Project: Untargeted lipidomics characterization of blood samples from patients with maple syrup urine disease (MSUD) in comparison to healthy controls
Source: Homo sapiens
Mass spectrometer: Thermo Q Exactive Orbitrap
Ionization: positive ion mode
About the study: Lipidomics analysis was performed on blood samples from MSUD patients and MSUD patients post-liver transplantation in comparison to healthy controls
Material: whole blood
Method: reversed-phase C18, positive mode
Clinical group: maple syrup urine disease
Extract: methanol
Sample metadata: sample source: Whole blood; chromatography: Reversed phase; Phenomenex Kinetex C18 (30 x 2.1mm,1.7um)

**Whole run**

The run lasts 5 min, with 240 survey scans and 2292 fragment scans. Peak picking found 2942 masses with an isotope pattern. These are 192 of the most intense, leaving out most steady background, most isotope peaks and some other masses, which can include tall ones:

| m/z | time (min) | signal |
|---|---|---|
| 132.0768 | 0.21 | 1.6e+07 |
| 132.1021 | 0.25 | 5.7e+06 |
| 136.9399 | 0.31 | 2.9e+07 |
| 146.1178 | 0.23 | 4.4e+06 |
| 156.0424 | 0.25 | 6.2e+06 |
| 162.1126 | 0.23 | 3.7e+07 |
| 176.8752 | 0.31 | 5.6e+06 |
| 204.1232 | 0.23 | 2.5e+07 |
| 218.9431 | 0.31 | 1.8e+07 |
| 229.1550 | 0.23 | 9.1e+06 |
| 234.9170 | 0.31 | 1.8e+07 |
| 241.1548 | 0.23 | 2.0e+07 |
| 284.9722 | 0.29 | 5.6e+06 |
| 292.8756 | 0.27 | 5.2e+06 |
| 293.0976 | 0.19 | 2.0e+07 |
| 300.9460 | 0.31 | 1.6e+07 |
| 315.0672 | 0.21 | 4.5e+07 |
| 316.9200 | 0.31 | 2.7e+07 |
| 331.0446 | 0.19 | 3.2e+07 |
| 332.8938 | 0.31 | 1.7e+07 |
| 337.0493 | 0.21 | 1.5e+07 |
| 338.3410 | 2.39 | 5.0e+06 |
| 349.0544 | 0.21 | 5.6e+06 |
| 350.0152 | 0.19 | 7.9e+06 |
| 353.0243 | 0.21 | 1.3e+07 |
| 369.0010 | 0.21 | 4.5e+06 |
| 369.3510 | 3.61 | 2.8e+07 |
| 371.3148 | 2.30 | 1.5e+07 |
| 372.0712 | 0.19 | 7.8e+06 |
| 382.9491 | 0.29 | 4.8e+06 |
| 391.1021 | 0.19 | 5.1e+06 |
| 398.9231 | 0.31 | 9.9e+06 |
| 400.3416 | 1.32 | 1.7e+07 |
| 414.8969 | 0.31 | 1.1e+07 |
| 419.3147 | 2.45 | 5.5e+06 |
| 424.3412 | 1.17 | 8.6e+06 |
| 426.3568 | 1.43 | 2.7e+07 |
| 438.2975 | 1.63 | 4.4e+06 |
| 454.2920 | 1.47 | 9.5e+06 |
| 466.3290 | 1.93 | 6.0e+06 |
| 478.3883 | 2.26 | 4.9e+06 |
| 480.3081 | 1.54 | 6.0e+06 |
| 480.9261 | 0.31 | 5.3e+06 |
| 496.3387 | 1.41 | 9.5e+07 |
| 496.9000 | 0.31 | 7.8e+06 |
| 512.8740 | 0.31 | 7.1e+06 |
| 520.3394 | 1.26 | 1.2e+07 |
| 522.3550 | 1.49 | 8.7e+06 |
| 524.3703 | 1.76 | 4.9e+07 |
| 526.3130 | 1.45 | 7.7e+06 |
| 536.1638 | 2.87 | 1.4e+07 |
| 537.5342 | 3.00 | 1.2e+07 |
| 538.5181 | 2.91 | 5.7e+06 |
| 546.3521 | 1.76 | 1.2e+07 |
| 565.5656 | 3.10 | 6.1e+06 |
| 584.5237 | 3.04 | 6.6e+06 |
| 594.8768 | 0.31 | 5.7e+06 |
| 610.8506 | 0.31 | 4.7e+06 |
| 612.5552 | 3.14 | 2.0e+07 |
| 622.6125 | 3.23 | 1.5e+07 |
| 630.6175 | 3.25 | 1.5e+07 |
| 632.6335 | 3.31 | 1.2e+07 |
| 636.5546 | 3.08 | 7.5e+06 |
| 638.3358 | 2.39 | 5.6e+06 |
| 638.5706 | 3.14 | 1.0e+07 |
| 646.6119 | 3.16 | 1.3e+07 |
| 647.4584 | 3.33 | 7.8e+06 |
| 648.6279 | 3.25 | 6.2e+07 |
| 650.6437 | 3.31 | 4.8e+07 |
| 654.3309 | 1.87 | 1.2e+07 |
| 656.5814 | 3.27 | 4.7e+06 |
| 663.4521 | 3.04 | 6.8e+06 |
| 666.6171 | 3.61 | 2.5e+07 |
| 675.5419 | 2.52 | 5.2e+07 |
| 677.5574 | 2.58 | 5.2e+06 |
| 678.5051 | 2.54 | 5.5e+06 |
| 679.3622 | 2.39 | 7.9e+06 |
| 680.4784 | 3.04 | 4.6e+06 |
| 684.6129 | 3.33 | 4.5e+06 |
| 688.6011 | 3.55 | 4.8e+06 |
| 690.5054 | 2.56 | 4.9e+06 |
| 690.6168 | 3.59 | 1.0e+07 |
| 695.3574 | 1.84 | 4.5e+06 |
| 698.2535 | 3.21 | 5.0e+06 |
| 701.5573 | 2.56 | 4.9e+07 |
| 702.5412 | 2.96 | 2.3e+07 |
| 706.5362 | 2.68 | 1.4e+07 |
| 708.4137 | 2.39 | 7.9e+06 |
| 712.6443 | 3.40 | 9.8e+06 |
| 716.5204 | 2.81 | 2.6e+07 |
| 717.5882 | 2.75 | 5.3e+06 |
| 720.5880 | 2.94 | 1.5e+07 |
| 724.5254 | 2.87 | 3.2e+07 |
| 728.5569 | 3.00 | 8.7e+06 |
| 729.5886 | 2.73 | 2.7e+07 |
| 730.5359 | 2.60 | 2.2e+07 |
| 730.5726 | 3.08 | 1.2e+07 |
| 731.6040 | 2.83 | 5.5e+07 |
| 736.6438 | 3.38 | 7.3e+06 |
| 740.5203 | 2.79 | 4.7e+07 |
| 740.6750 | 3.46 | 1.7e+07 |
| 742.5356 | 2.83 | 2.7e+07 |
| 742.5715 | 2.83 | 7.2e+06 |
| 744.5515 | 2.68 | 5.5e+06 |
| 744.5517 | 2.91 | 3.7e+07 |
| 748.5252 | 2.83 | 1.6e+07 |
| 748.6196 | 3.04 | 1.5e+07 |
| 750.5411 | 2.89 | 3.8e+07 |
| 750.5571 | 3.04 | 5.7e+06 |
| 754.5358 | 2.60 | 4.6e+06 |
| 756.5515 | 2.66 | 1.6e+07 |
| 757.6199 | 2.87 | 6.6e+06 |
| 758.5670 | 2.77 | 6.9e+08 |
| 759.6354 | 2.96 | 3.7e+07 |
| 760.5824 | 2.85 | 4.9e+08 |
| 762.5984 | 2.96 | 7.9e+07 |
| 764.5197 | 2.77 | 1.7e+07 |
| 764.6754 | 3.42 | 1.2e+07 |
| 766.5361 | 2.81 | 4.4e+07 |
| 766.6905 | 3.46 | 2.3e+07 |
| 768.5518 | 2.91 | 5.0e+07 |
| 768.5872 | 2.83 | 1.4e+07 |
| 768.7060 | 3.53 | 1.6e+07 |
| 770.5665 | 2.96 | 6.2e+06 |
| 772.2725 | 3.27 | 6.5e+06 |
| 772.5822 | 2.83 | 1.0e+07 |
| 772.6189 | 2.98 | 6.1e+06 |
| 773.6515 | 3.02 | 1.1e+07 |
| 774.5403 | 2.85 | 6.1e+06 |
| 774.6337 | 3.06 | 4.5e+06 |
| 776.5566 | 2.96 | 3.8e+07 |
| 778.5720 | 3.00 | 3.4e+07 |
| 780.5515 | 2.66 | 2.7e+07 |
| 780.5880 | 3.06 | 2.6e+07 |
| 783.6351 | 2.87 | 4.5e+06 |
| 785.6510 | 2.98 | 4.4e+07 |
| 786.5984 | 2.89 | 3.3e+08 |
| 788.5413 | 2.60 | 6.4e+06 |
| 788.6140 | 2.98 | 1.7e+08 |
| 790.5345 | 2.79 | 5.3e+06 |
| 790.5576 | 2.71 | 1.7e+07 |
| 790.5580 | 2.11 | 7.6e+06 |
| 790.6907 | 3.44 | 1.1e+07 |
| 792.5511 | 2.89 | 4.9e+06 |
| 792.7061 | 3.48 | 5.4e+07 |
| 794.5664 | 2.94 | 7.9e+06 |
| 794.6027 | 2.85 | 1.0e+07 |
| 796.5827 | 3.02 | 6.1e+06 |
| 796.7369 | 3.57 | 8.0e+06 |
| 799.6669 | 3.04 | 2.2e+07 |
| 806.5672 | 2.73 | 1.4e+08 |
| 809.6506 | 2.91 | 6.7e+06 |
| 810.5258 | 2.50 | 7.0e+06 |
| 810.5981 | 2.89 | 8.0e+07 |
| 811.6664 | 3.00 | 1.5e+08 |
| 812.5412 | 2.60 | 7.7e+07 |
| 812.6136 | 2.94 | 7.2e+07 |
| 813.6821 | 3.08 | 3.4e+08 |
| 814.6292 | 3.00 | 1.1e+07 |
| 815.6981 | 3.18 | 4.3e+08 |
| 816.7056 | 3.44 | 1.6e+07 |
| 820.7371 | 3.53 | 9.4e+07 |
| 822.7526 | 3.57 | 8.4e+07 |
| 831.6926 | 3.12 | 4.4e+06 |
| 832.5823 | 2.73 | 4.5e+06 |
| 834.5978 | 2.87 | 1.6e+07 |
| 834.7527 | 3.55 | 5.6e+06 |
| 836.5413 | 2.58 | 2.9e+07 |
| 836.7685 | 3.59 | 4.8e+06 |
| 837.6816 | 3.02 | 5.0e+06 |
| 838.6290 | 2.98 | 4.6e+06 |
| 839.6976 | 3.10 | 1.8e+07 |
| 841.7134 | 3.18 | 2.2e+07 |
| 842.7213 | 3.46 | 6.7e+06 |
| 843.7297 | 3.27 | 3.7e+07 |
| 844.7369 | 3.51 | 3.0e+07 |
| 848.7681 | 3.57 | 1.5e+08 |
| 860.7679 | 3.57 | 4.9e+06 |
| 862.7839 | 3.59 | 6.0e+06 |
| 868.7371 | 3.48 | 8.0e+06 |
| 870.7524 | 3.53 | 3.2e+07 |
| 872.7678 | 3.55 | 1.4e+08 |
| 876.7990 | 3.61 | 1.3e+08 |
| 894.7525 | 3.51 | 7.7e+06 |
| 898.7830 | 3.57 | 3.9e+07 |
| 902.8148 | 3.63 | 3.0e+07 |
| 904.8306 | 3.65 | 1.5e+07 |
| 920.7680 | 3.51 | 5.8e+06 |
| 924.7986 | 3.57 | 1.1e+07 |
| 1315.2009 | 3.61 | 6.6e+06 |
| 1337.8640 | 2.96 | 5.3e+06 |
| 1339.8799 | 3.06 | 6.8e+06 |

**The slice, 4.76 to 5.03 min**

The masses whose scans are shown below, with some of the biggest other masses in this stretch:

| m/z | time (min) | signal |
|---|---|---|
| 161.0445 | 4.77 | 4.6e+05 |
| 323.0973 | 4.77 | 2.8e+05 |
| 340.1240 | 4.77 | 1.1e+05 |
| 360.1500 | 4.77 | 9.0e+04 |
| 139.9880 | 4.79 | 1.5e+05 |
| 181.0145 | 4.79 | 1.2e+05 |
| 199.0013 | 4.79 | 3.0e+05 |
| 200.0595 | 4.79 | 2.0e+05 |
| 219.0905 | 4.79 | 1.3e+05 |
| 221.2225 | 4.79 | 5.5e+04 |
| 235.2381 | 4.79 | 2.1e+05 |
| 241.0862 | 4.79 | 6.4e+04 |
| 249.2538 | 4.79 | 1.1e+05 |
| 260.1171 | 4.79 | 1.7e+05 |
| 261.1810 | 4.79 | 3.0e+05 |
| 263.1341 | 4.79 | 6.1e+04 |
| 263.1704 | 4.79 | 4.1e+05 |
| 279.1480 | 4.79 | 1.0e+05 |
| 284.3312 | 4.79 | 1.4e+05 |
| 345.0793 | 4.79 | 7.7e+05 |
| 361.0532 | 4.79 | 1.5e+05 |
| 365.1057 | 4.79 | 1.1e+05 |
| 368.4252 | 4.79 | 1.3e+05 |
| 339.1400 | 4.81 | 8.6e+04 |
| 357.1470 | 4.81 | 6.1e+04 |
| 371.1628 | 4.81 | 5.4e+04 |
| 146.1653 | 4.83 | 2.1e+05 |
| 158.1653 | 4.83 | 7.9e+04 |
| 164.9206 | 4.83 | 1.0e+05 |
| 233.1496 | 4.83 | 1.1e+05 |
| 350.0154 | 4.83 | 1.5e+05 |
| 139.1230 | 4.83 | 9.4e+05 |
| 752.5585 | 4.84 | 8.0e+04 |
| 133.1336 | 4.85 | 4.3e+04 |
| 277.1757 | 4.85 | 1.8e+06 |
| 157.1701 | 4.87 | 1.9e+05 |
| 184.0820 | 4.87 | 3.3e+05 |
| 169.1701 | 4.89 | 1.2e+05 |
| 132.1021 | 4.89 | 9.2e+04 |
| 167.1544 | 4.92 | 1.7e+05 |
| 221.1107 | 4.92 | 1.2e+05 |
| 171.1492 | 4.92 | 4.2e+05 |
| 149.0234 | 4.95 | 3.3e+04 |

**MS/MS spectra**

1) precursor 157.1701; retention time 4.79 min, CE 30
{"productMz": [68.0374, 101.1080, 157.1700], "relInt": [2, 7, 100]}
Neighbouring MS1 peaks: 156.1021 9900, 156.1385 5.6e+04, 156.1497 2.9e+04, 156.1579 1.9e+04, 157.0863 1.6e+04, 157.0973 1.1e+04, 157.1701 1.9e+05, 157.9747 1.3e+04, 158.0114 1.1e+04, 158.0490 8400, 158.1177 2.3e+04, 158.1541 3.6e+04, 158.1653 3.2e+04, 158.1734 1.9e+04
Best ion formula, uncertain: C9H21N2+. A better scan would help confirm this. (p = 0.90).
Peak formulas, by exact mass:
- 101.1080 C5H13N2+ (C4H8 lost)
- 157.1700 C9H21N2+ precursor

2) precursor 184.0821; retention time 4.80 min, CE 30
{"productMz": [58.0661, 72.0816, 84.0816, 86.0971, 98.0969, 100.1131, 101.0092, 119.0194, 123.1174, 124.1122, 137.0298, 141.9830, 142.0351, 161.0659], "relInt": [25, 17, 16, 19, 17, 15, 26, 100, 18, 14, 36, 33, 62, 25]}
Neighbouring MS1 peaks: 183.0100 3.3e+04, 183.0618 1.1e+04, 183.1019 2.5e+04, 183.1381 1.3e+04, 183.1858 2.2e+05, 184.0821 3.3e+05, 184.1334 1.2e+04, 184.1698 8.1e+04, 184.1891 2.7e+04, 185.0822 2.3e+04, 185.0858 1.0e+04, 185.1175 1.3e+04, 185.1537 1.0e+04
Precursor loses C3H6 to 142.0351. No confident formula. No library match.

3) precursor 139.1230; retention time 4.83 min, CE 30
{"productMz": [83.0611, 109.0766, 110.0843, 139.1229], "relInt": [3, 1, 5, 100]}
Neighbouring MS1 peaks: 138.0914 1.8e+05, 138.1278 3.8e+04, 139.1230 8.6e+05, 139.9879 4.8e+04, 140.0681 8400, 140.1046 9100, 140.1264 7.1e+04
C8H15N2+; most likely C8H14N2 as [M+H]+. No structure assigned. (p = 0.81).
Peak formulas, by exact mass:
- 83.0611 C4H7N2+ (C4H8 lost)
- 109.0766 C6H9N2+ (C2H6 lost)
- 139.1229 C8H15N2+ precursor

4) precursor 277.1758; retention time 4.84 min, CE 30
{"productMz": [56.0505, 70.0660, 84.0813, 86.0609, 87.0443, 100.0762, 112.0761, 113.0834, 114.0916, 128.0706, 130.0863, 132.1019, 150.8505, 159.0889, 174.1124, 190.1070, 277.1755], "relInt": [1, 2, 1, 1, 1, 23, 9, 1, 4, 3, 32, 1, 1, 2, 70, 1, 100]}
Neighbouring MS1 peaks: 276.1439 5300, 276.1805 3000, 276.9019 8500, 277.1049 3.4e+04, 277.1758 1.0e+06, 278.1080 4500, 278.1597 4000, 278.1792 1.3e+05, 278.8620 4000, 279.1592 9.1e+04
C12H25N2O5+; most likely C12H24N2O5 as [M+H]+. No structure assigned. (p = 0.92). Likely class: Oxazinanes.
Structure candidates for C12H24N2O5 [M+H]+, most likely first:
- 15% [O-][N+]1(CCOCC[N+]2([O-])CCOCC2)CCOCC1 (in silico)
- 4% 4-[2-(2-morpholin-4-yloxyethoxy)ethoxy]morpholine, C(CON1CCOCC1)OCCON1CCOCC1
- 81% not listed
Peak formulas, by exact mass:
- 100.0762 C5H10NO+
- 112.0761 C6H10NO+
- 114.0916 C6H12NO+
- 130.0863 C6H12NO2+
- 174.1124 C8H16NO3+
- 277.1755 C12H25N2O5+ precursor

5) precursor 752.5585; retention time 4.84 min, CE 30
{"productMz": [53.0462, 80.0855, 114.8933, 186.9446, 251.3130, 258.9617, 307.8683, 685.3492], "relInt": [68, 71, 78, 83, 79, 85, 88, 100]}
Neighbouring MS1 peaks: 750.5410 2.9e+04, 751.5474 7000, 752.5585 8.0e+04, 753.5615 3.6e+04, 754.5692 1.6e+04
Best ion formula, uncertain: C43H79NO7P+. Some main peaks are unassigned, so the spectrum may be mixed.

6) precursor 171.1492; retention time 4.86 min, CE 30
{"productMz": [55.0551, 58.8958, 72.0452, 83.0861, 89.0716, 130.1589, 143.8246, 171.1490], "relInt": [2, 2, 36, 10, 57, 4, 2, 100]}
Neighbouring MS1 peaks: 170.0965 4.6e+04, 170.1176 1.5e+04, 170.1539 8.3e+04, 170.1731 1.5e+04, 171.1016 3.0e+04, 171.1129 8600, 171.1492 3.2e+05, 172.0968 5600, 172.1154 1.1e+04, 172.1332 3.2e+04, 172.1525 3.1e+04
C9H19N2O+; most likely C9H18N2O as [M+H]+. No structure assigned. (p = 0.94).
Structure candidates for C9H18N2O [M+H]+, most likely first:
- 27% 3-Cyclohexyl-1,1-dimethylurea, CN(C)C(=O)NC1CCCCC1
- 73% not listed
Peak formulas, by exact mass:
- 55.0551 C4H7+
- 72.0452 C3H6NO+ (C6H13N lost)
- 83.0861 C6H11+ (C3H8N2O lost)
- 89.0716 C3H9N2O+ (C6H10 lost)
- 171.1490 C9H19N2O+ precursor

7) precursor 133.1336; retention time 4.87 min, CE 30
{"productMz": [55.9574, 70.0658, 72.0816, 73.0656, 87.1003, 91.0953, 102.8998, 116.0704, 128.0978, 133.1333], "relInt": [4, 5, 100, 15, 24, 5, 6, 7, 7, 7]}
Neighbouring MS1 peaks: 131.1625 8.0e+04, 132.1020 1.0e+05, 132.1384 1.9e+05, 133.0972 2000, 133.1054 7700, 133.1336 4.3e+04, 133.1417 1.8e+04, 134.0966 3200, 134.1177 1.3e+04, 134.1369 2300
Best ion formula, uncertain: C6H17N2O+. The call may need more than this one scan. (p = 0.72).
Peak formulas, by exact mass:
- 70.0658 C4H8N+
- 72.0816 C4H10N+ (C2H7NO lost)
- 73.0656 C4H9O+ (C2H8N2 lost)
- 133.1333 C6H17N2O+ precursor

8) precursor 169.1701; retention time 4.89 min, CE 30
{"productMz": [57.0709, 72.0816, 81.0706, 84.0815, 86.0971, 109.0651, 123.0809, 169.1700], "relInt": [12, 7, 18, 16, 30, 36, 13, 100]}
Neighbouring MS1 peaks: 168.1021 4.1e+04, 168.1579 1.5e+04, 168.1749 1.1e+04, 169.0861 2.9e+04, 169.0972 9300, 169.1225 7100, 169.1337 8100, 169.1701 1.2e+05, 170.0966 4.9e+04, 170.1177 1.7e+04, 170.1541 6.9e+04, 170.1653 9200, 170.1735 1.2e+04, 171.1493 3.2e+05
The ion is C10H21N2+. A better scan would help confirm this. (p = 0.92).
Peak formulas, by exact mass:
- 57.0709 C4H9+
- 72.0816 C4H10N+ (C6H11N lost)
- 81.0706 C6H9+ (C4H12N2 lost)
- 84.0815 C5H10N+ (C5H11N lost)
- 86.0971 C5H12N+ (C5H9N lost)
- 169.1700 C10H21N2+ precursor

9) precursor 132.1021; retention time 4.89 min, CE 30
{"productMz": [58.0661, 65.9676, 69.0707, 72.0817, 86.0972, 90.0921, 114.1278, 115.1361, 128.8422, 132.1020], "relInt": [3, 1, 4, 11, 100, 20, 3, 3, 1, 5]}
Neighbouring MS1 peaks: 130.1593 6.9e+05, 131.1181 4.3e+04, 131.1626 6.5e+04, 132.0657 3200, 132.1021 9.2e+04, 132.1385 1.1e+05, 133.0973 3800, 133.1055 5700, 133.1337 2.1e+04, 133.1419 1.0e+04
C6H14NO2+; most likely C6H13NO2 as [M+H]+. No structure assigned. (p = 1.00).
Structure candidates for C6H13NO2 [M+H]+, most likely first:
- 17% Leucine, CC(C)CC(N)C(=O)O
- 15% Isoleucine, CCC(C)C(N)C(=O)O
- 68% not listed
Peak formulas, by exact mass:
- 69.0707 C5H9+ (CH5NO2 lost)
- 72.0817 C4H10N+ (C2H4O2 lost)
- 86.0972 C5H12N+ (CH2O2 lost)
- 90.0921 C4H12NO+ (C2H2O lost)
- 132.1020 C6H14NO2+ precursor

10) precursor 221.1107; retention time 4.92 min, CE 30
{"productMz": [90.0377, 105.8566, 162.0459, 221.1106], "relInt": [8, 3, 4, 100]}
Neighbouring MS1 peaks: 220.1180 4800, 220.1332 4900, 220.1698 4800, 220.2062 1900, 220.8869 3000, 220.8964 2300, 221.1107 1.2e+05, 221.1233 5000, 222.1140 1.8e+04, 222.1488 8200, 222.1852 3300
[M+H]+ of C12H16N2S: Xylazine, Cc1cccc(C)c1NC1=NCCCS1. (p = 0.90).
Structure candidates for C12H16N2S [M+H]+, most likely first:
- 90% Xylazine, Cc1cccc(C)c1NC1=NCCCS1
- 10% not listed
Peak formulas, by exact mass:
- 90.0377 C3H8NS+
- 221.1106 C12H17N2S+ precursor

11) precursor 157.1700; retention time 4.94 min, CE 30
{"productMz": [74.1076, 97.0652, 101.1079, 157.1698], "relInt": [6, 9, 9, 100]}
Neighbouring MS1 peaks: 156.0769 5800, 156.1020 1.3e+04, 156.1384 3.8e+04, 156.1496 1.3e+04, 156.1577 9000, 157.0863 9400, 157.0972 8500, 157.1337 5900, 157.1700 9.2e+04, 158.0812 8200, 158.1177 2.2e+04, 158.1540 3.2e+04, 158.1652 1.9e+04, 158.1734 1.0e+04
Best ion formula, uncertain: C9H21N2+. A better scan would help confirm this.

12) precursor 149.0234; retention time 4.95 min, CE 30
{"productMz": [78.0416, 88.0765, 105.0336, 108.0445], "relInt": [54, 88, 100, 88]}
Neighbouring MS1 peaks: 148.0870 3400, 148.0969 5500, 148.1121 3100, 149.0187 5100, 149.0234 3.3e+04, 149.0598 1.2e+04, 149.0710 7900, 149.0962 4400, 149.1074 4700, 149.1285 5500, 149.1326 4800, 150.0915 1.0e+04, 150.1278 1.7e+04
Best ion formula, uncertain: C8H5O3+. A better scan would help confirm this. The spectrum may be mixed.

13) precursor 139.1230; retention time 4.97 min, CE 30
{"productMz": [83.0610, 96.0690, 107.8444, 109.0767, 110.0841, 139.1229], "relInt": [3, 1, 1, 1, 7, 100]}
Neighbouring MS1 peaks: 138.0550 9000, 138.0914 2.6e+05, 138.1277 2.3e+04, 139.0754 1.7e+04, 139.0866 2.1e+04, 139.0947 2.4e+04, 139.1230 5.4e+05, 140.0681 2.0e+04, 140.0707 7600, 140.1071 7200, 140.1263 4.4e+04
C8H15N2+; most likely C8H14N2 as [M+H]+. No structure assigned. (p = 0.81).
Peak formulas, by exact mass:
- 83.0610 C4H7N2+ (C4H8 lost)
- 109.0767 C6H9N2+ (C2H6 lost)
- 139.1229 C8H15N2+ precursor

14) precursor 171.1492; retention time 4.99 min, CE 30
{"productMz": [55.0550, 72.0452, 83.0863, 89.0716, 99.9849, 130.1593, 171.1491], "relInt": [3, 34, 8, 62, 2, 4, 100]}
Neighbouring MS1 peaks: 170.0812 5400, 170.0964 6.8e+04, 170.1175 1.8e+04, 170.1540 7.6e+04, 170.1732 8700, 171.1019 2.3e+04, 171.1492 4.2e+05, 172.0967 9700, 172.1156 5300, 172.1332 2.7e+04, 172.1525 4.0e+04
C9H19N2O+; most likely C9H18N2O as [M+H]+. No structure assigned. (p = 0.94).
Structure candidates for C9H18N2O [M+H]+, most likely first:
- 27% 3-Cyclohexyl-1,1-dimethylurea, CN(C)C(=O)NC1CCCCC1
- 73% not listed
Peak formulas, by exact mass:
- 55.0550 C4H7+
- 72.0452 C3H6NO+ (C6H13N lost)
- 83.0863 C6H11+ (C3H8N2O lost)
- 89.0716 C3H9N2O+ (C6H10 lost)
- 171.1491 C9H19N2O+ precursor

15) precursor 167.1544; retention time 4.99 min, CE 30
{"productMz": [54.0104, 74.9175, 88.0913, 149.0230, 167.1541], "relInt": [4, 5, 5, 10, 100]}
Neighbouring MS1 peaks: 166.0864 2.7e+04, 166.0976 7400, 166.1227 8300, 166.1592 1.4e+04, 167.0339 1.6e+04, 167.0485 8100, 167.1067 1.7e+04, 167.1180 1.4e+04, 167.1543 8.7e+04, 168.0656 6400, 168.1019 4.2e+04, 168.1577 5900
Best ion formula, uncertain: C10H19N2+.

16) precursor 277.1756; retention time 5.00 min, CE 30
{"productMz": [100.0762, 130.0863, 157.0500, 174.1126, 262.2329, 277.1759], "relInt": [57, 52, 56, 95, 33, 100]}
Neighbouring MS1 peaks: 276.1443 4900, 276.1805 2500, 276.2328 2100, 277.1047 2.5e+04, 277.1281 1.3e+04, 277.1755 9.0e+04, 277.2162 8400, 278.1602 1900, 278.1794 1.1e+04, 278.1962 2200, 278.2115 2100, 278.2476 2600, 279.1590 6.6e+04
Best ion formula, uncertain: C12H25N2O5+. A better scan would help confirm this. (p = 0.76).
Peak formulas, by exact mass:
- 100.0762 C5H10NO+
- 130.0863 C6H12NO2+
- 174.1126 C8H16NO3+
- 277.1759 C12H25N2O5+ precursor

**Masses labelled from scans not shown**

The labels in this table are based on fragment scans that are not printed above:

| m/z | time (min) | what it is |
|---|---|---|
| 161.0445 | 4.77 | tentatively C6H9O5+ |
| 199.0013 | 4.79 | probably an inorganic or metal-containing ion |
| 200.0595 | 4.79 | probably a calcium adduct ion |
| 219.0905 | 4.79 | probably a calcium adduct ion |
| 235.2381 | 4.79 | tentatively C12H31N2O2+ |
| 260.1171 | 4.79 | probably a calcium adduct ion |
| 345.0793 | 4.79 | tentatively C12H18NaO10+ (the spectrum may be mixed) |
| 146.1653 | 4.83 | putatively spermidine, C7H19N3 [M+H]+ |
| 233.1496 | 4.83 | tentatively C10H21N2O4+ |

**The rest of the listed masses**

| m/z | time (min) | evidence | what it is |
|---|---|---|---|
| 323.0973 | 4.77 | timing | probably [M+H]+ of the molecule that gives 345.0793 (tentatively C12H18O10) |
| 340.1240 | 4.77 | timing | probably [M+NH4]+ of the molecule that gives 345.0793 (tentatively C12H18O10) |
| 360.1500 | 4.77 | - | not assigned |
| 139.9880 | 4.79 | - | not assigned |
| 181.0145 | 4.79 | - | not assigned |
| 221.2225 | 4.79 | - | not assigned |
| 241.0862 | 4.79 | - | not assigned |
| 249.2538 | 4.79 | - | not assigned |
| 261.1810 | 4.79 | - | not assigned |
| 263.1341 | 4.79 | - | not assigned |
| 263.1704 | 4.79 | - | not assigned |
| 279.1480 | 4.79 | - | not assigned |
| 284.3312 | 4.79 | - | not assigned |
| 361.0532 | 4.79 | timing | probably [M+K]+ of the molecule that gives 345.0793 (tentatively C12H18O10) |
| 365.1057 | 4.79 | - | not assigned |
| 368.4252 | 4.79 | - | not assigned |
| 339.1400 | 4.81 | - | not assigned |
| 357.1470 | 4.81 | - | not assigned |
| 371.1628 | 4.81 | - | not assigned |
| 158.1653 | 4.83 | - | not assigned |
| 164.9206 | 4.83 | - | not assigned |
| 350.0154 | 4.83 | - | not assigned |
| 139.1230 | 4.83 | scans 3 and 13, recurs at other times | probably C8H14N2 [M+H]+ (perhaps background, or a peak's tail) |
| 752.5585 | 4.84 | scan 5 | tentatively C43H79NO7P+ (the spectrum may be mixed) |
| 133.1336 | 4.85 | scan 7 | tentatively C6H17N2O+ |
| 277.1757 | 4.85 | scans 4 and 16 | probably C12H24N2O5 [M+H]+ |
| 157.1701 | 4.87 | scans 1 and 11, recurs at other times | tentatively C9H21N2+ (perhaps background, or a peak's tail) |
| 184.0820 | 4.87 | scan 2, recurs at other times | not assigned (perhaps background, or a peak's tail) |
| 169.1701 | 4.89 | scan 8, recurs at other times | probably C10H21N2+ (perhaps background, or a peak's tail) |
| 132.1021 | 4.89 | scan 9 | probably C6H13NO2 [M+H]+ |
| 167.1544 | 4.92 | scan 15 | tentatively C10H19N2+ |
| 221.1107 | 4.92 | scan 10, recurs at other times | Xylazine, C12H16N2S [M+H]+ (perhaps background, or a peak's tail) |
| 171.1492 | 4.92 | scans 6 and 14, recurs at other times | probably C9H18N2O [M+H]+ (perhaps background, or a peak's tail) |
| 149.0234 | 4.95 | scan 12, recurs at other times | tentatively C8H5O3+ (the spectrum may be mixed) (perhaps background, or a peak's tail) |

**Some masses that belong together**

- At 4.79 min, 4 masses probably come from one molecule, C12H18O10: 345.0793 [M+Na]+, 323.0973 [M+H]+, 340.1240 [M+NH4]+ and 361.0532 [M+K]+.